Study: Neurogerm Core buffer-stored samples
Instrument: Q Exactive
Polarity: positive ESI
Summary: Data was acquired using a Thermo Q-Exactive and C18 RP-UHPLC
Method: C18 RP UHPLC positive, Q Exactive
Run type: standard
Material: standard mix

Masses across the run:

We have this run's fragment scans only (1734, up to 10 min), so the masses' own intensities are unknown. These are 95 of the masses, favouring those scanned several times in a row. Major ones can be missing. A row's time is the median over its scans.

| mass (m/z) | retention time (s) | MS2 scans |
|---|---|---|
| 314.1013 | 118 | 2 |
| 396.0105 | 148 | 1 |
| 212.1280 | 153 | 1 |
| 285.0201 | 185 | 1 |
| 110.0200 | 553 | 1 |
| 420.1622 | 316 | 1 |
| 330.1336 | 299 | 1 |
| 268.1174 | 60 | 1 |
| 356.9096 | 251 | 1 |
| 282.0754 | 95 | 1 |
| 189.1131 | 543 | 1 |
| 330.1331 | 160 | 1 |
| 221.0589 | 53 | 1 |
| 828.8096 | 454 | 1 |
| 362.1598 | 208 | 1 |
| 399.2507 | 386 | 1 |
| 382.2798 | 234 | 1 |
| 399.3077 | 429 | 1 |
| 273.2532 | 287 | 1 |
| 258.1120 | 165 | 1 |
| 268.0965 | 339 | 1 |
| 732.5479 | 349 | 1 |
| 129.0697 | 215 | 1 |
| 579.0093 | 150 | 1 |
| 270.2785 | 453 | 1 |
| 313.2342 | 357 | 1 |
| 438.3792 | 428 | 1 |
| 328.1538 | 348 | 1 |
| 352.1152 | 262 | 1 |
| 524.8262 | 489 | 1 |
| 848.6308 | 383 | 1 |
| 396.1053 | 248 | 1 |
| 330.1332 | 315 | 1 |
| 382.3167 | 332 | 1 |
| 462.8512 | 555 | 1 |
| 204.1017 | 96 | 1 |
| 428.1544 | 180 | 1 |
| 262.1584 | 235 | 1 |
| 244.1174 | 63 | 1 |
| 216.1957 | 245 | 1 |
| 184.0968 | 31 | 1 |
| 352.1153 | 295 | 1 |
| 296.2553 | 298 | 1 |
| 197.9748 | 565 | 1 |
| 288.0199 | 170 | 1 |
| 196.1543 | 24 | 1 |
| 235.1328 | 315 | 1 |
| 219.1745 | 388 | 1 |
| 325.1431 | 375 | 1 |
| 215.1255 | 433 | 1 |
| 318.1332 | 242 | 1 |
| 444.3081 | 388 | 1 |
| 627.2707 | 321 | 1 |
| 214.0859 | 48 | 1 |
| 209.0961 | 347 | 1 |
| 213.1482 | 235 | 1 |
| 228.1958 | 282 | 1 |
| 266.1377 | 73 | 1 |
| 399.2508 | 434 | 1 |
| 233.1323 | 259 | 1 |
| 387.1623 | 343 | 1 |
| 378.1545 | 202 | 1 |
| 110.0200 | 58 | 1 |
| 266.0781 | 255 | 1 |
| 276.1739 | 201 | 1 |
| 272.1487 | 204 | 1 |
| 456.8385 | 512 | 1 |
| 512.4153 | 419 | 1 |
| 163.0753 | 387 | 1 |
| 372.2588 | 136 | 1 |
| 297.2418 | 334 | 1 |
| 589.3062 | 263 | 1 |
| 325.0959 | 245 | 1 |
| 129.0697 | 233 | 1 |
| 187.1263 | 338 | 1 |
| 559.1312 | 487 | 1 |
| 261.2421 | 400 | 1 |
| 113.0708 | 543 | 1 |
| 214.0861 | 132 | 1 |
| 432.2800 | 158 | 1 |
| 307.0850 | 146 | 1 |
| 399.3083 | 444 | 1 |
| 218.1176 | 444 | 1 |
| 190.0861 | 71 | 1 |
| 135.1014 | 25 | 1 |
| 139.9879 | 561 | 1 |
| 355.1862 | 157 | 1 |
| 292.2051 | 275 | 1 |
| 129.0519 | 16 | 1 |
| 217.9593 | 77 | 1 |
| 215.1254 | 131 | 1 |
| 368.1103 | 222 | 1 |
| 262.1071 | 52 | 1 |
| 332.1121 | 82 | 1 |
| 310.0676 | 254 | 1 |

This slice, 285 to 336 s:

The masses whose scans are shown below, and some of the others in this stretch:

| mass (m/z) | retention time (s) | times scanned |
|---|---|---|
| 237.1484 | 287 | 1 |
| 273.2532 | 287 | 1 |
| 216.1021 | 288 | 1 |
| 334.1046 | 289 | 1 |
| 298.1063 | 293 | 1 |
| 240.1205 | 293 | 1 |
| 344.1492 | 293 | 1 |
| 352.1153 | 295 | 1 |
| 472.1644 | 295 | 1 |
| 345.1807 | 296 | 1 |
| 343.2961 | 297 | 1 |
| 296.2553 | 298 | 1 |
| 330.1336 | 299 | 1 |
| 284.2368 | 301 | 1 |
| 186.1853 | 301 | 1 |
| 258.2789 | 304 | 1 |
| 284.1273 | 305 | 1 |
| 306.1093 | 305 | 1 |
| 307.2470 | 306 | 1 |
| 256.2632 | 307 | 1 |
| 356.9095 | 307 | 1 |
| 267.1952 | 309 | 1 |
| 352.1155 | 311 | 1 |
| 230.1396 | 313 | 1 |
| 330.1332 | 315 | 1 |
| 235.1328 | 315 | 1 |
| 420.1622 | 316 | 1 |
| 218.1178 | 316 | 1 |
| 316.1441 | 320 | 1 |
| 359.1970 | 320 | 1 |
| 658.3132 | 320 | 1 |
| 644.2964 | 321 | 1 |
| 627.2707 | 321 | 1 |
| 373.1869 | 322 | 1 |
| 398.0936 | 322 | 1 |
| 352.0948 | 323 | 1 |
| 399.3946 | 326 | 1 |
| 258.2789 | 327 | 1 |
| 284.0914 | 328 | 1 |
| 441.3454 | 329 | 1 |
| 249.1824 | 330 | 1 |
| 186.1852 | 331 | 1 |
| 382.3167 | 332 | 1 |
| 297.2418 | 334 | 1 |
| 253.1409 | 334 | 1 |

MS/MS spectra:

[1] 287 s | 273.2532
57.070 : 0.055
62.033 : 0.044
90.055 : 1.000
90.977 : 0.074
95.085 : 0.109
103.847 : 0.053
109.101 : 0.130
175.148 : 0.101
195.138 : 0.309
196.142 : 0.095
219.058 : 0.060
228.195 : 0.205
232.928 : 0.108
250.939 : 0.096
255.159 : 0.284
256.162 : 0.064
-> Losses from the precursor: C2H7N to 228.195. Low-mass fragments fit 95.085 C7H11+, 90.055 C3H8NO2+, 57.070 C4H9+.

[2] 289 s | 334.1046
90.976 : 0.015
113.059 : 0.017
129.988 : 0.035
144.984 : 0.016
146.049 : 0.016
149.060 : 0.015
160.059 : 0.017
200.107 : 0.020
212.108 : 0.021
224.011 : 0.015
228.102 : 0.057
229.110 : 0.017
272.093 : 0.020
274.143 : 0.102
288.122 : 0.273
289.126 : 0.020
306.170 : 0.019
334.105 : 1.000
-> Likely metal adduct ion. Confidence 0.57.

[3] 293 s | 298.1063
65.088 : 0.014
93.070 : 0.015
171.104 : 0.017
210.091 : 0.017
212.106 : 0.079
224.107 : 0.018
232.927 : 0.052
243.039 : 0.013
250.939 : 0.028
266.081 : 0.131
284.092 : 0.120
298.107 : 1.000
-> Losses from the precursor: CH4O to 266.081, C2H2O3 to 224.107, C3H2O3 to 212.106. Ranked ion formulas (unconfirmed): C17H16NO4+ 0.83. Top candidate: [M+H]+ of C17H15NO4. Under C17H16NO4+: assigned product ions: 284.092 C16H14NO4+, 266.081 C16H12NO3+, 224.107 C15H14NO+, 212.106 C14H14NO+, 210.091 C14H12NO+, 93.070 C7H9+.

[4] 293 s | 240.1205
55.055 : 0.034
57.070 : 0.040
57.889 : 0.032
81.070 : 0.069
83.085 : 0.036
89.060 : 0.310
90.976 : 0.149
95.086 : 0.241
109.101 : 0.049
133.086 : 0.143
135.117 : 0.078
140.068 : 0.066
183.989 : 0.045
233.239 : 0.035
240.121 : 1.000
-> Ion C10H19NNaO4+, likely [M+Na]+ of C10H19NO4; structure open. Confidence 0.76.
Fragment ions: 55.055 C4H7+ | 57.070 C4H9+ | 81.070 C6H9+ | 83.085 C6H11+ | 89.060 C4H9O2+ | 95.086 C7H11+ | 109.101 C8H13+ | 133.086 C6H13O3+ | 140.068 C5H11NNaO2+ | 240.121 precursor

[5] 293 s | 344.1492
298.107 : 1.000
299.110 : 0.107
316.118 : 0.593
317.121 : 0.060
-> Ion C19H22NO5+, likely [M+H]+ of C19H21NO5; structure open. Confidence 0.84.
Fragment ions: 298.107 C17H16NO4+ | 316.118 C17H18NO5+

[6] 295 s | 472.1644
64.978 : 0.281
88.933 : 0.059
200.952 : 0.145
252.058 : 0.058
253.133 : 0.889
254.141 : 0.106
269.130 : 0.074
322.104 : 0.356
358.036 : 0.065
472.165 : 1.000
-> Ranked ion formulas (unconfirmed): C22H31KN3O4S+ 0.71. Top candidate: [M+K]+ of C22H31N3O4S. Under C22H31KN3O4S+: fragment formulas: 322.104 C18H21KNS+, 254.141 C10H24NO4S+, 253.133 C16H17N2O+, 64.978 C2H2K+.

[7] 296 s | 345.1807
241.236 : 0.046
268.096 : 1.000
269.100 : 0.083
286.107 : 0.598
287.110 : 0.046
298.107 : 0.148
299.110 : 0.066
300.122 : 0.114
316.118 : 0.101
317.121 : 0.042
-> Tentative composition C19H25N2O4+. Confidence 0.77.
Fragment ions: 268.096 C16H14NO3+ | 286.107 C16H16NO4+ | 300.122 C17H18NO4+
Candidates for C19H21NO4 [M+NH4]+, with the chance of each: CCCOC(=O)c1cccc(N2C(=O)C3C4CCC(C4)C3C2=O)c1 (12%) | CC(C)OC(=O)c1cccc(N2C(=O)C3C4CCC(C4)C3C2=O)c1 (8%) | CC(C)OC(=O)c1cc2cc3c4c(c2oc1=O)CCCN4CCC3 (4%) | other (76%)

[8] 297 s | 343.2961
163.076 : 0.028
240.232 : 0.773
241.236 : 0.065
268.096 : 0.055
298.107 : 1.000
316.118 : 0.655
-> Tentative composition C19H39N2O3+. A better scan would help confirm this. Much of the strong signal is not assigned to this ion.

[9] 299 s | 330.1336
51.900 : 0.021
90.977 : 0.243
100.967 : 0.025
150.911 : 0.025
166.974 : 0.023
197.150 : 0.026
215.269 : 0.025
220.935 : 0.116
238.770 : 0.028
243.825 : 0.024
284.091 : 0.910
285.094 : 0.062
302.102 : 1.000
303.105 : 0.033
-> Losses from the precursor: C2H4 to 302.102, C2H6O to 284.091. Ranked ion formulas (unconfirmed): C18H20NO5+ 0.81. Top candidate: [M+H]+ of C18H19NO5. Under C18H20NO5+: fragment formulas: 302.102 C16H16NO5+, 284.091 C16H14NO4+.

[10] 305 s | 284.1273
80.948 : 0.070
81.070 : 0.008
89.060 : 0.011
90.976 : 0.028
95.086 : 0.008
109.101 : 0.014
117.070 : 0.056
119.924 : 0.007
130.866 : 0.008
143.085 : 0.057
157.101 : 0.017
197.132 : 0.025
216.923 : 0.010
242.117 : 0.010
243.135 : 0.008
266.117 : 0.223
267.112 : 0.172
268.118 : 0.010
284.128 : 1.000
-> Losses from the precursor: H2O to 266.117. Low-mass fragments fit 157.101 C12H13+, 143.085 C11H11+, 117.070 C9H9+, 109.101 C8H13+.

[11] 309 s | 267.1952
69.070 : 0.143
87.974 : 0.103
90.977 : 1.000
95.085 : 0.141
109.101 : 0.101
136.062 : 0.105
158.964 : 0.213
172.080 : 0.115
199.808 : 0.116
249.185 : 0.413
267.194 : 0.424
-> Tentative composition C16H27O3+. The call may need more than this one scan.

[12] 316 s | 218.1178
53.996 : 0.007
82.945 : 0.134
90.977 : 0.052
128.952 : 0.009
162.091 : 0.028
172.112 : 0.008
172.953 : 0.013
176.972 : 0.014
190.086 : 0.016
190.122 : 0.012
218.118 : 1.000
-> Tentative composition C13H16NO2+. The call may need more than this one scan.

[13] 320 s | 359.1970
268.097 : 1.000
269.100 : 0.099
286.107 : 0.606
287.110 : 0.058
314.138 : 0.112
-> Tentative composition C20H27N2O4+. Much of the strong signal is not assigned to this ion.

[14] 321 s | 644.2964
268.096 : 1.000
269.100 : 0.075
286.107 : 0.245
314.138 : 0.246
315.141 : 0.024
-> Tentative composition C36H42N3O8+. Another ion of the same compound would help confirm this. Confidence 0.90.
Fragment ions: 268.096 C16H14NO3+ | 286.107 C16H16NO4+ | 314.138 C18H20NO4+

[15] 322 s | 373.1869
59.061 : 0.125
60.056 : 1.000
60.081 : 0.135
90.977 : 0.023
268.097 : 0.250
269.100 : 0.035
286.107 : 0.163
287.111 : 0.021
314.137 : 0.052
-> Low-mass fragments fit 60.081 C3H10N+, 59.061 C2H7N2+. Ranked ion formulas (unconfirmed): C19H25N4O4+ 0.47.

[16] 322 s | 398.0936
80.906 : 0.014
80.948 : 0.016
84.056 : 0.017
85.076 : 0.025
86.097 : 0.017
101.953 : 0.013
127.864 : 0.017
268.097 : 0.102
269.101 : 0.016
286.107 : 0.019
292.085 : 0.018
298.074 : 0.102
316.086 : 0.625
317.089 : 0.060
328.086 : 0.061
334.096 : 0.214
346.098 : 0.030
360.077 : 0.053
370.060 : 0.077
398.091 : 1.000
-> Ranked ion formulas (unconfirmed): C17H21ClN3O4S+ 0.13.

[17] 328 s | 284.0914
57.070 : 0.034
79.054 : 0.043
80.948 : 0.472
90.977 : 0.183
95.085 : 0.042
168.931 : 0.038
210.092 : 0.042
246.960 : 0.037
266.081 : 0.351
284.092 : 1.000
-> Losses from the precursor: H2O to 266.081. Low-mass fragments fit 79.054 C6H7+, 57.070 C4H9+.

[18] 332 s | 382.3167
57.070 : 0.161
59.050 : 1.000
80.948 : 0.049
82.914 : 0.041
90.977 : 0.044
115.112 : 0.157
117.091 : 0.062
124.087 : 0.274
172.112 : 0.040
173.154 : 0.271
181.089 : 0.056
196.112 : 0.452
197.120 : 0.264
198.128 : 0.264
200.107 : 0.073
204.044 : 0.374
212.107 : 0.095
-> The ion is C19H44NO6+. A better scan would help confirm this.

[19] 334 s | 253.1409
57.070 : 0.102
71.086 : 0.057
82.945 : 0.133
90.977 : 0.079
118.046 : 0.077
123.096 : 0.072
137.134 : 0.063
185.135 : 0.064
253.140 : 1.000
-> The ion is C12H22NaO4+. A better scan would help confirm this.

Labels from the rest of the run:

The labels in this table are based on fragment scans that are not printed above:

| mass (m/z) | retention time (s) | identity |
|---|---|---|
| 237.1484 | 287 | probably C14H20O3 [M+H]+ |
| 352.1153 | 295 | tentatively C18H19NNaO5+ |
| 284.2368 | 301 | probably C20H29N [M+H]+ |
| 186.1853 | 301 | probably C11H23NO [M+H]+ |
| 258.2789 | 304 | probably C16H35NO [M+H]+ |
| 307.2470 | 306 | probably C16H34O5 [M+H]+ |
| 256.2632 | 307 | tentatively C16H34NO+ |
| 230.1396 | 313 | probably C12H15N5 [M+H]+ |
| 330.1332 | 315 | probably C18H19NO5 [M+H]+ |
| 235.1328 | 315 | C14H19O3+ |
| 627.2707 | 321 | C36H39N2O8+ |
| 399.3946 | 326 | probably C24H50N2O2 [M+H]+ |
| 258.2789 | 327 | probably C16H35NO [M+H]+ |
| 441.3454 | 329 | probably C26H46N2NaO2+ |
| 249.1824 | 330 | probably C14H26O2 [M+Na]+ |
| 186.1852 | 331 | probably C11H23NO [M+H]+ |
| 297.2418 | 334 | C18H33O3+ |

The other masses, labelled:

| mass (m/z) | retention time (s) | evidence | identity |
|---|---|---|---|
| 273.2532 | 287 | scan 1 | unknown |
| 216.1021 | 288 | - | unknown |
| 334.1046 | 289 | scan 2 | probably a metal adduct ion |
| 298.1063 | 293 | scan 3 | unknown |
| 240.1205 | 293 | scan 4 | probably C10H19NO4 [M+Na]+ |
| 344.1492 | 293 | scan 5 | probably C19H21NO5 [M+H]+ |
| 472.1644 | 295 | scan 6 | unknown |
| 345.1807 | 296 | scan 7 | tentatively C19H25N2O4+ |
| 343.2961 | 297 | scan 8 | tentatively C19H39N2O3+ (the spectrum may be mixed) |
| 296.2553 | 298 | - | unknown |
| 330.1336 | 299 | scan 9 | unknown |
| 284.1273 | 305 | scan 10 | unknown |
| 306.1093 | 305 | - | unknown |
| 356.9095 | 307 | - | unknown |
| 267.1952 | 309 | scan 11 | tentatively C16H27O3+ |
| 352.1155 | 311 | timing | probably [M+Na]+ of the molecule that gives 330.1332 (C18H19NO5) |
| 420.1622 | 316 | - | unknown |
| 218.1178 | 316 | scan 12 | tentatively C13H16NO2+ |
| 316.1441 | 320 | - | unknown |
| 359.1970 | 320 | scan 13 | tentatively C20H27N2O4+ (the spectrum may be mixed) |
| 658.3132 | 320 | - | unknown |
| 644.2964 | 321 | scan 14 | tentatively C36H42N3O8+ |
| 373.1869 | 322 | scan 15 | unknown |
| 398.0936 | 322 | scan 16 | unknown |
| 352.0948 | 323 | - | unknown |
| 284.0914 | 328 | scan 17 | unknown |
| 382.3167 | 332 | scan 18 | probably C19H44NO6+ |
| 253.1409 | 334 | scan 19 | probably C12H22NaO4+ |

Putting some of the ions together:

- At 315 s, 2 masses probably come from one molecule, C18H19NO5: 330.1332 [M+H]+ and 352.1155 [M+Na]+.